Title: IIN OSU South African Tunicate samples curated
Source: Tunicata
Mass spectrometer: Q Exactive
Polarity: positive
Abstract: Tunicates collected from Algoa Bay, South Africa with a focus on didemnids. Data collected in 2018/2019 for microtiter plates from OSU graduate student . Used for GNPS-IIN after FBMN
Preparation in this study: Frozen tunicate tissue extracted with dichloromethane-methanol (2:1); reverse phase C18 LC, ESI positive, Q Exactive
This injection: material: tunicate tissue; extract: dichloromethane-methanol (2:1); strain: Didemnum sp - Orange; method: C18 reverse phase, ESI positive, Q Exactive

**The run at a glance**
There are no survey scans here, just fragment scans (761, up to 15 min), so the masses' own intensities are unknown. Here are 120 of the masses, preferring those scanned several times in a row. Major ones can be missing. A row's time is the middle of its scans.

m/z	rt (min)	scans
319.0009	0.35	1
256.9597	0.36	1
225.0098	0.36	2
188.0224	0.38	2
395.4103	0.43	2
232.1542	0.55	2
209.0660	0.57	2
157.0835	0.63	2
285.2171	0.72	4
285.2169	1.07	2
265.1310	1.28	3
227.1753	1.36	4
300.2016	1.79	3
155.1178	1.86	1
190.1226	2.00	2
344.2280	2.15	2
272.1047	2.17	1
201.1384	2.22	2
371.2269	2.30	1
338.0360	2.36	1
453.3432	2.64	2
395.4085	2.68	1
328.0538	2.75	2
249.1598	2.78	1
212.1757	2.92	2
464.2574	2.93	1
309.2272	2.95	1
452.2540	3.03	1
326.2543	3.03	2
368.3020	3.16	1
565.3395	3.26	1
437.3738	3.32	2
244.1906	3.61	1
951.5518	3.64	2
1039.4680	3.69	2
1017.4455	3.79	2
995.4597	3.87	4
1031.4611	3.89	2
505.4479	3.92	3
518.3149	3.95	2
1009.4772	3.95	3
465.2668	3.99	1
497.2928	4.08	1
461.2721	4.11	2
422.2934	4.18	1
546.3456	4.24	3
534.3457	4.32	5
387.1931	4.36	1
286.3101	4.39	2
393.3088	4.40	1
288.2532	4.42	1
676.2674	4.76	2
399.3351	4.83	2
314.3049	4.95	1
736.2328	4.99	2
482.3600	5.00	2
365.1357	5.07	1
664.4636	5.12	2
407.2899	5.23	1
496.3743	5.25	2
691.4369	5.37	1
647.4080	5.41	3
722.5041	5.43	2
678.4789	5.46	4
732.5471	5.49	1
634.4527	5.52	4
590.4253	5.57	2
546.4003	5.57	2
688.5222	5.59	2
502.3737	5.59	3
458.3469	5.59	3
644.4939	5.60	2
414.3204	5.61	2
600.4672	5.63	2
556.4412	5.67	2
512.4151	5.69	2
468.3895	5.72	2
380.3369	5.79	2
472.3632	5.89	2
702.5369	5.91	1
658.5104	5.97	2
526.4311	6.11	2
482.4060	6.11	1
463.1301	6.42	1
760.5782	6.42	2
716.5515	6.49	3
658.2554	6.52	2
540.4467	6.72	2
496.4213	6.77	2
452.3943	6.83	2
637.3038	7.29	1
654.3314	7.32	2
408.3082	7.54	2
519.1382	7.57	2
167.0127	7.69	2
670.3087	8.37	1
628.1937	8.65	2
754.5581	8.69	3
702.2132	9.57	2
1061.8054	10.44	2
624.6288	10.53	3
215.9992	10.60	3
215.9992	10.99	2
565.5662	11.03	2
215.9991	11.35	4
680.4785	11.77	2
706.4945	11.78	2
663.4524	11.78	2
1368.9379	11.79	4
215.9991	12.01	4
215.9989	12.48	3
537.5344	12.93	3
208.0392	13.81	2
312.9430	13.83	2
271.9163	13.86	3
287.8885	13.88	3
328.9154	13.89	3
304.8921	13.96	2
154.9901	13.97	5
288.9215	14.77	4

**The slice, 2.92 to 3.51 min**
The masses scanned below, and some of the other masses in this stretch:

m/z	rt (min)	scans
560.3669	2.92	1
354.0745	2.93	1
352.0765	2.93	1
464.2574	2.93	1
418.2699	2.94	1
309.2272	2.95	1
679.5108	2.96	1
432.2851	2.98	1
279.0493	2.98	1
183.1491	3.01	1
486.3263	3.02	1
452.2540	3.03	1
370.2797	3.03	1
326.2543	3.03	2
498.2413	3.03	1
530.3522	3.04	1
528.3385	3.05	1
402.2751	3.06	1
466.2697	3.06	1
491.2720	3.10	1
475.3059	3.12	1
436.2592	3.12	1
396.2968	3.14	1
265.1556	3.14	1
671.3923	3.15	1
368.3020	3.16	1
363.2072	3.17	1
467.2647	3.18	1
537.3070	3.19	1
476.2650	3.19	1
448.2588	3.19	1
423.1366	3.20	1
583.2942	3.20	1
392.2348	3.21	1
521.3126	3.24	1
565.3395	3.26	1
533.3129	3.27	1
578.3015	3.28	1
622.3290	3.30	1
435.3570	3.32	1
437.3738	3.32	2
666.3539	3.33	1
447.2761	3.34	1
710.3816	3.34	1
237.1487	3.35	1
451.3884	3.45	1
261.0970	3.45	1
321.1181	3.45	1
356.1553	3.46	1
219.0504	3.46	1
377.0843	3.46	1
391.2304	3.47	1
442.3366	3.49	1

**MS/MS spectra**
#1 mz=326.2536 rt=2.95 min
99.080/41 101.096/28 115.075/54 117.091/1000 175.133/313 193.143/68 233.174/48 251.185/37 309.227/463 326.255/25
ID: [M+NH4]+ of C15H32O6; a weak lead is PPG (5), CC(O)COC(C)COC(C)COC(C)COC(C)CO or something close to it. Class: Organooxygen compounds.
Chance of each structure for C15H32O6 [M+NH4]+:
  PPG (5), CC(O)COC(C)COC(C)COC(C)COC(C)CO 0.33
  OCCCOCCCOCCCOCCCOCCCO 0.22
  CC(O)COCC(C)OCC(C)OCC(C)OCC(C)O (in silico) 0.06
  CC(O)COC(C)COCC(C)OCC(C)OCC(C)O 0.04
  CC(O)COCC(C)OC(C)COCC(C)OC(C)CO 0.03
  none of these 0.32
Peak assignments:
  m/z 99.080 C6H11O+
  m/z 115.075 C6H11O2+
  m/z 117.091 C6H13O2+
  m/z 175.133 C9H19O3+
  m/z 193.143 C9H21O4+
  m/z 233.174 C12H25O4+
  m/z 309.227 C15H33O6+ (NH3 lost)
  m/z 326.255 precursor

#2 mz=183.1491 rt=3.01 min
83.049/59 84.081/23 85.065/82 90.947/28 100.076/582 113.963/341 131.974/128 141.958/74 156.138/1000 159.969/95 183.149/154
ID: Likely formula C10H18N2O ([M+H]+, ion C10H19N2O+).
Peak assignments:
  m/z 83.049 C5H7O+
  m/z 85.065 C5H9O+ (C5H10N2 lost)
  m/z 100.076 C5H10NO+ (C5H9N lost)
  m/z 156.138 C9H18NO+ (HCN lost)
  m/z 183.149 precursor

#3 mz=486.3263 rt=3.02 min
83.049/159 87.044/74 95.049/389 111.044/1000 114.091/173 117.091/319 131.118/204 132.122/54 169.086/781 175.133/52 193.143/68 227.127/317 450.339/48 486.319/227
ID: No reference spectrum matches. Tentative formulas, best first: C22H48NO10+, score 0.44. Low-mass fragments fit 131.118 C6H15N2O+, 117.091 C6H13O2+, 114.091 C6H12NO+, 111.044 C6H7O2+, 95.049 C6H7O+, 87.044 C4H7O2+, 83.049 C5H7O+.

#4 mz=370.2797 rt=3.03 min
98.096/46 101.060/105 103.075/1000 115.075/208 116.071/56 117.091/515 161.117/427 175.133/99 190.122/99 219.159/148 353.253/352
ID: Likely formula C17H36O7 ([M+NH4]+, ion C17H40NO7+). Class: Organooxygen compounds.
Chance of each structure for C17H36O7 [M+NH4]+:
  CC(O)COC(C)COC(C)COC(C)COC(C)COCCO (in silico) 0.07
  OCCCOCCCOCCCOCCCOCCOCCCO (in silico) 0.03
  none of these 0.90
Peak assignments:
  m/z 101.060 C5H9O2+
  m/z 103.075 C5H11O2+
  m/z 115.075 C6H11O2+
  m/z 117.091 C6H13O2+
  m/z 161.117 C8H17O3+
  m/z 175.133 C9H19O3+
  m/z 190.122 C12H16NO+
  m/z 353.253 C17H37O7+ (NH3 lost)

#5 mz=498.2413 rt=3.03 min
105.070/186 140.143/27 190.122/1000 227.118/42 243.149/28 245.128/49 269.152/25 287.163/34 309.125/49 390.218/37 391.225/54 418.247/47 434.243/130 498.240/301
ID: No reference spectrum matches. Tentative formulas, best first: C27H36N3O4S+, score 0.51. If right, neutral C27H35N3O4S, [M+H]+. If C27H36N3O4S+: fragments: 434.243 C26H32N3O3+, 418.247 C26H32N3O2+, 391.225 C26H31O3+, 309.125 C15H21N2O3S+, 245.128 C14H17N2O2+, 227.118 C14H15N2O+, 190.122 C12H16NO+, 105.070 C8H9+.

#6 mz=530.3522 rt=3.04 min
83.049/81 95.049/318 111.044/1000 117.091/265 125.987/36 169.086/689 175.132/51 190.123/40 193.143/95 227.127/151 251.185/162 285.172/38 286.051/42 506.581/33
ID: Best ion formula, uncertain: C24H52NO11+. A better scan would help confirm this.
Peak assignments:
  m/z 83.049 C5H7O+
  m/z 95.049 C6H7O+
  m/z 111.044 C6H7O2+
  m/z 117.091 C6H13O2+
  m/z 169.086 C9H13O3+
  m/z 175.132 C9H19O3+
  m/z 193.143 C9H21O4+
  m/z 227.127 C12H19O4+
  m/z 251.185 C12H27O5+

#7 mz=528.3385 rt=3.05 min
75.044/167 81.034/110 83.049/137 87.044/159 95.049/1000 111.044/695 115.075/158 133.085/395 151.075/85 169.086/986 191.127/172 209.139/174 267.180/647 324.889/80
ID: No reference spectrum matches. Tentative formulas, best first: C24H50NO11+, score 0.36. Low-mass fragments fit 169.086 C9H13O3+, 133.085 C6H13O3+, 115.075 C6H11O2+, 111.044 C6H7O2+, 95.049 C6H7O+, 87.044 C4H7O2+, 83.049 C5H7O+, 81.034 C5H5O+, 75.044 C3H7O2+. Possible markers: 133.085 (polyethylene glycol unit).

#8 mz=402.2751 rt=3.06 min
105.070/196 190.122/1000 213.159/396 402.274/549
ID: Likely formula C23H35N3O3 ([M+H]+, ion C23H36N3O3+).
Peak assignments:
  m/z 105.070 C8H9+
  m/z 190.122 C12H16NO+
  m/z 213.159 C11H21N2O2+
  m/z 402.274 precursor

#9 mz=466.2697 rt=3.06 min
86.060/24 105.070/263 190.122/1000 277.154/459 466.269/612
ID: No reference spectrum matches. Tentative formulas, best first: C27H36N3O4+, score 0.89. If right, neutral C27H35N3O4, [M+H]+. If C27H36N3O4+: assigned ions: 277.154 C15H21N2O3+, 190.122 C12H16NO+, 105.070 C8H9+.

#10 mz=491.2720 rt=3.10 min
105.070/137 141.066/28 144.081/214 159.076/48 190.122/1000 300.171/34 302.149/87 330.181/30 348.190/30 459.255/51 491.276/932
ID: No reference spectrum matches. No confident formula. Low-mass fragments fit 144.081 C10H10N+, 105.070 C8H9+.

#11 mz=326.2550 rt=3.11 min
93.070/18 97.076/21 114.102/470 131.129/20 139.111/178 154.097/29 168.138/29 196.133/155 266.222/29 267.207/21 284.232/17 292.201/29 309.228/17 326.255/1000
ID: Likely formula C16H31N5O2 ([M+H]+, ion C16H32N5O2+).
Chance of each structure for C16H31N5O2 [M+H]+:
  CCCCCCC=CC(=O)NCC(=O)NCCCCNC(=N)N (in silico) 0.15
  none of these 0.85
Peak assignments:
  m/z 97.076 C5H9N2+
  m/z 114.102 C5H12N3+
  m/z 131.129 C5H15N4+
  m/z 139.111 C9H15O+
  m/z 154.097 C7H12N3O+
  m/z 168.138 C10H18NO+
  m/z 196.133 C11H18NO2+
  m/z 266.222 C15H28N3O+ (CH4N2O lost)
  m/z 267.207 C15H27N2O2+ (CH5N3 lost)
  m/z 326.255 precursor

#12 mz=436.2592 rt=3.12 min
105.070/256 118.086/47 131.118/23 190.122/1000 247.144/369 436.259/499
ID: The ion is C26H34N3O3+.
Peak assignments:
  m/z 105.070 C8H9+
  m/z 118.086 C5H12NO2+
  m/z 190.122 C12H16NO+
  m/z 247.144 C14H19N2O2+
  m/z 436.259 precursor

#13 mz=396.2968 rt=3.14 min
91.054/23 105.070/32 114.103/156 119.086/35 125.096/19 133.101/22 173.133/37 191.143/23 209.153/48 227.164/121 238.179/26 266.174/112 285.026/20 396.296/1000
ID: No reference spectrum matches. Tentative formulas, best first: C20H38N5O3+, score 0.58. If right, neutral C20H37N5O3, [M+H]+. If C20H38N5O3+: peaks explained: 266.174 C15H24NO3+, 238.179 C14H24NO2+, 227.164 C13H23O3+, 209.153 C13H21O2+, 191.143 C13H19O+, 173.133 C13H17+, 133.101 C10H13+, 125.096 C8H13O+, 119.086 C9H11+, 114.103 C5H12N3+, 105.070 C8H9+, 91.054 C7H7+.

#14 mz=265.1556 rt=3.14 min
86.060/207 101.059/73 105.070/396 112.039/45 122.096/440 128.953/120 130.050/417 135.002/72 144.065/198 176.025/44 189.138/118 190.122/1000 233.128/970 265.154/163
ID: Tentatively methyl N-[4-oxo-4-(2-phenylethylamino)butyl]carbamate, COC(=O)NCCCC(=O)NCCc1ccccc1 (C14H20N2O3, [M+H]+). Class: Carboxylic acids and derivatives.
Chance of each structure for C14H20N2O3 [M+H]+:
  methyl N-[4-oxo-4-(2-phenylethylamino)butyl]carbamate, COC(=O)NCCCC(=O)NCCc1ccccc1 0.66
  none of these 0.34
Peak assignments:
  m/z 86.060 C4H8NO+
  m/z 101.059 C5H9O2+
  m/z 105.070 C8H9+
  m/z 112.039 C5H6NO2+
  m/z 122.096 C8H12N+
  m/z 130.050 C5H8NO3+
  m/z 144.065 C6H10NO3+
  m/z 189.138 C12H17N2+ (C2H4O3 lost)
  m/z 190.122 C12H16NO+ (C2H5NO2 lost)
  m/z 233.128 C13H17N2O2+ (CH4O lost)
  m/z 265.154 precursor

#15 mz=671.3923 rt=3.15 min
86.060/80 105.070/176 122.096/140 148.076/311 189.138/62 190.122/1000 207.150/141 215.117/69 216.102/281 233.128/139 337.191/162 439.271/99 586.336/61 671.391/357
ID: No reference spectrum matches. Tentative formulas, best first: C34H59N2O9S+, score 0.15. Low-mass fragments fit 122.096 C8H12N+, 105.070 C8H9+, 86.060 C4H8NO+.

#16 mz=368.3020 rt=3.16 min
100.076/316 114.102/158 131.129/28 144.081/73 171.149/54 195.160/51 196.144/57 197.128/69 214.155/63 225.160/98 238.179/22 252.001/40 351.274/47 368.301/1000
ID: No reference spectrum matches. Tentative formulas, best first: C19H38N5O2+, score 0.89. If right, neutral C19H37N5O2, [M+H]+. If C19H38N5O2+: assigned product ions: 351.274 C19H35N4O2+, 225.160 C12H21N2O2+, 214.155 C10H20N3O2+, 197.128 C10H17N2O2+, 196.144 C10H18N3O+, 195.160 C10H19N4+, 171.149 C9H19N2O+, 144.081 C10H10N+, 131.129 C5H15N4+, 114.102 C5H12N3+, 100.076 C5H10NO+. Neutral losses: NH3 to 351.274.

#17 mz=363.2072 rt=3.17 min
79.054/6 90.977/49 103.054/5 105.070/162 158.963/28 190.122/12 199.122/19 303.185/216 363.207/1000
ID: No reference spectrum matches. Tentative formulas, best first: C23H27N2O2+, score 0.28. Neutral losses: C2H4O2 to 303.185. Low-mass fragments fit 105.070 C8H9+.

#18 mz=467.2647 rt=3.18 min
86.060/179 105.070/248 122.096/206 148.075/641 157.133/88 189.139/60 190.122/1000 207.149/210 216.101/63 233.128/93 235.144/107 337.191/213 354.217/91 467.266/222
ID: Likely formula C26H34N4O4 ([M+H]+, ion C26H35N4O4+).
Peak assignments:
  m/z 86.060 C4H8NO+
  m/z 105.070 C8H9+
  m/z 122.096 C8H12N+
  m/z 148.075 C9H10NO+
  m/z 157.133 C8H17N2O+
  m/z 189.139 C12H17N2+
  m/z 190.122 C12H16NO+
  m/z 207.149 C12H19N2O+
  m/z 216.101 C13H14NO2+
  m/z 233.128 C13H17N2O2+
  m/z 235.144 C13H19N2O2+
  m/z 337.191 C21H25N2O2+
  m/z 354.217 C21H28N3O2+
  m/z 467.266 precursor

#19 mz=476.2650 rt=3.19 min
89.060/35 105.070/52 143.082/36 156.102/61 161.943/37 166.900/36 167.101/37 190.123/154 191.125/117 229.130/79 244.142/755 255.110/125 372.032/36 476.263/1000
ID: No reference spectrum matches. No confident formula. Low-mass fragments fit 156.102 C8H14NO2+, 105.070 C8H9+.

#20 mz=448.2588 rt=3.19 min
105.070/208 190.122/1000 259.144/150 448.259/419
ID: Likely formula C27H33N3O3 ([M+H]+, ion C27H34N3O3+).
Peak assignments:
  m/z 105.070 C8H9+
  m/z 190.122 C12H16NO+
  m/z 259.144 C15H19N2O2+
  m/z 448.259 precursor

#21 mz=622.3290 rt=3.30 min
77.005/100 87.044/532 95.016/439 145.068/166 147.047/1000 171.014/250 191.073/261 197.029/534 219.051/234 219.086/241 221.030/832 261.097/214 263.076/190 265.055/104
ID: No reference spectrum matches. No confident formula. Low-mass fragments fit 87.044 C4H7O2+.

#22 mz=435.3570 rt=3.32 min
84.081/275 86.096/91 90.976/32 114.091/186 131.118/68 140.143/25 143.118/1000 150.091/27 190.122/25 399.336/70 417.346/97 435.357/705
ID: Likely formula C26H46N2O3 ([M+H]+, ion C26H47N2O3+).
Chance of each structure for C26H46N2O3 [M+H]+:
  CCCCC(C)CC(O)C=CC1C(O)CC2C=C(CCNCCN3CCOCC3)CC21 0.16
  CC(=O)NCCCCNCC1(O)CCC2C3CCC4CC(O)CCC4(C)C3CCC21C (in silico) 0.06
  none of these 0.78
Peak assignments:
  m/z 84.081 C5H10N+
  m/z 86.096 C5H12N+
  m/z 114.091 C6H12NO+
  m/z 131.118 C6H15N2O+
  m/z 143.118 C7H15N2O+
  m/z 399.336 C26H43N2O+ (2 H2O lost)
  m/z 417.346 C26H45N2O2+ (H2O lost)
  m/z 435.357 precursor

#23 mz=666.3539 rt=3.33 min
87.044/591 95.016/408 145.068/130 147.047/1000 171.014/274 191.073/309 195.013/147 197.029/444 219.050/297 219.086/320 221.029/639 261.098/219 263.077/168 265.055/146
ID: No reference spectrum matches. No confident formula. Low-mass fragments fit 87.044 C4H7O2+.

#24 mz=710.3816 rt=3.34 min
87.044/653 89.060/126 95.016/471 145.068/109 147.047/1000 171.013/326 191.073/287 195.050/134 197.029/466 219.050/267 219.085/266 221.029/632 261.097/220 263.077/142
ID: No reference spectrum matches. No confident formula. Low-mass fragments fit 89.060 C4H9O2+, 87.044 C4H7O2+.

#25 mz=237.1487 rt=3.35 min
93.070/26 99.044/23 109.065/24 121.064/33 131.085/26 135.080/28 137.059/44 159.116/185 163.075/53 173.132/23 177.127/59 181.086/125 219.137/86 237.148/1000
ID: The ion is C14H21O3+.
Peak assignments:
  m/z 93.070 C7H9+
  m/z 99.044 C5H7O2+
  m/z 109.065 C7H9O+
  m/z 121.064 C8H9O+
  m/z 131.085 C10H11+
  m/z 135.080 C9H11O+
  m/z 137.059 C8H9O2+
  m/z 159.116 C12H15+ (C2H6O3 lost)
  m/z 163.075 C10H11O2+ (C4H10O lost)
  m/z 173.132 C13H17+ (CH2O2 + H2O lost)
  m/z 177.127 C12H17O+ (C2H4O2 lost)
  m/z 181.086 C10H13O3+ (C4H8 lost)
  m/z 219.137 C14H19O2+ (H2O lost)
  m/z 237.148 precursor

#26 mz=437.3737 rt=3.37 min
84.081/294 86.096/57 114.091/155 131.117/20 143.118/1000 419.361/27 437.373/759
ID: Best ion formula, uncertain: C26H49N2O3+.
Peak assignments:
  m/z 84.081 C5H10N+
  m/z 86.096 C5H12N+
  m/z 114.091 C6H12NO+
  m/z 143.118 C7H15N2O+
  m/z 437.373 precursor

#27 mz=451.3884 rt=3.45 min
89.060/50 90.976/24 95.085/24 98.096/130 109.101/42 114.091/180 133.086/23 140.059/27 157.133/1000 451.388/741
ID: Level 4: C27H50N2O3 | [M+H]+.
Peak assignments:
  m/z 98.096 C6H12N+
  m/z 109.101 C8H13+
  m/z 114.091 C6H12NO+
  m/z 157.133 C8H17N2O+
  m/z 451.388 precursor

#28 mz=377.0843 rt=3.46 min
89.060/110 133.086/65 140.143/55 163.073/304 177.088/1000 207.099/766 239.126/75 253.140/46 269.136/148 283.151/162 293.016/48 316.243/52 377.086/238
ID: Best ion formula, uncertain: C16H18NaO9+. This spectrum alone may not be enough to confirm it.
Peak assignments:
  m/z 89.060 C4H9O2+
  m/z 133.086 C6H13O3+
  m/z 163.073 C8H12NaO2+
  m/z 177.088 C9H14NaO2+
  m/z 377.086 precursor

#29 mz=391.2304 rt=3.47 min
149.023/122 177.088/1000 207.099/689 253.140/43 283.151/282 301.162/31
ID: [M+H]+ of Hexa(methoxymethyl)melamine (C15H30N6O6); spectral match. COCN(COC)c1nc(N(COC)COC)nc(N(COC)COC)n1. Compound class: Organonitrogen compounds.
Peak assignments:
  m/z 177.088 C7H9N6+
  m/z 207.099 C8H11N6O+
  m/z 301.162 C11H21N6O4+ (C4H10O2 lost)

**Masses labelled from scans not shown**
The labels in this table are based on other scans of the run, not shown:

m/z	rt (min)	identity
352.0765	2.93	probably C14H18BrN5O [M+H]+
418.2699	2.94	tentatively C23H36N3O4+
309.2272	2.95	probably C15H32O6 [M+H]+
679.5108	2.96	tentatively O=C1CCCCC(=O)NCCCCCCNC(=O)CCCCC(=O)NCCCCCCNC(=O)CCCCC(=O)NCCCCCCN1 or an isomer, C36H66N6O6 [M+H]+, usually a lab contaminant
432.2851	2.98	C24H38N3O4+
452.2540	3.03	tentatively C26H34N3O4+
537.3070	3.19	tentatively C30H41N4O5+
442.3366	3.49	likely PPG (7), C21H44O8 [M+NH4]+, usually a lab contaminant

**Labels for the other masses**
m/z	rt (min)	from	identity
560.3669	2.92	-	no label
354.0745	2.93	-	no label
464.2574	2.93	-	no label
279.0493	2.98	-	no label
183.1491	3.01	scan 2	probably C10H18N2O [M+H]+
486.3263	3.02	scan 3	no label
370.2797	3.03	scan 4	probably C17H36O7 [M+NH4]+
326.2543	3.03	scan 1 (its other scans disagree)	tentatively PPG (5) or an isomer, C15H32O6 [M+NH4]+, usually a lab contaminant
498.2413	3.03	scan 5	no label
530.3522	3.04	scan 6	tentatively C24H52NO11+
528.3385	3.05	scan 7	no label
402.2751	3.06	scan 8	probably C23H35N3O3 [M+H]+
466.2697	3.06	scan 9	no label
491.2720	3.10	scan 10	no label
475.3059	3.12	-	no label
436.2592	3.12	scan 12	C26H34N3O3+
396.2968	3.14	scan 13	no label
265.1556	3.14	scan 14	tentatively methyl N-[4-oxo-4-(2-phenylethylamino)butyl]carbamate, C14H20N2O3 [M+H]+
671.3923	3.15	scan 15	no label
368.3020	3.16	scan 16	no label
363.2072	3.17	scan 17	no label
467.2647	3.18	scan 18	probably C26H34N4O4 [M+H]+
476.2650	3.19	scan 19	no label
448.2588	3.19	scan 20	probably C27H33N3O3 [M+H]+
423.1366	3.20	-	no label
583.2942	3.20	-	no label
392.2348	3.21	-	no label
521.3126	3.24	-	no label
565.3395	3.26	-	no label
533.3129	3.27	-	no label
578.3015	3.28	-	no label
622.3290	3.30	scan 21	no label
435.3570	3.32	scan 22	probably C26H46N2O3 [M+H]+
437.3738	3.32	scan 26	tentatively C26H49N2O3+
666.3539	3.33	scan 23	no label
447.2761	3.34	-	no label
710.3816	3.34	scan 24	no label
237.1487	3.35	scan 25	C14H21O3+
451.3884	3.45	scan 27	probably C27H50N2O3 [M+H]+
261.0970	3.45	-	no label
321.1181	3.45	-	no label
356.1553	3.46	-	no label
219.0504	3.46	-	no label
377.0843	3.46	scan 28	tentatively C16H18NaO9+
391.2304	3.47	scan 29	putatively Hexa(methoxymethyl)melamine, C15H30N6O6 [M+H]+, usually a lab contaminant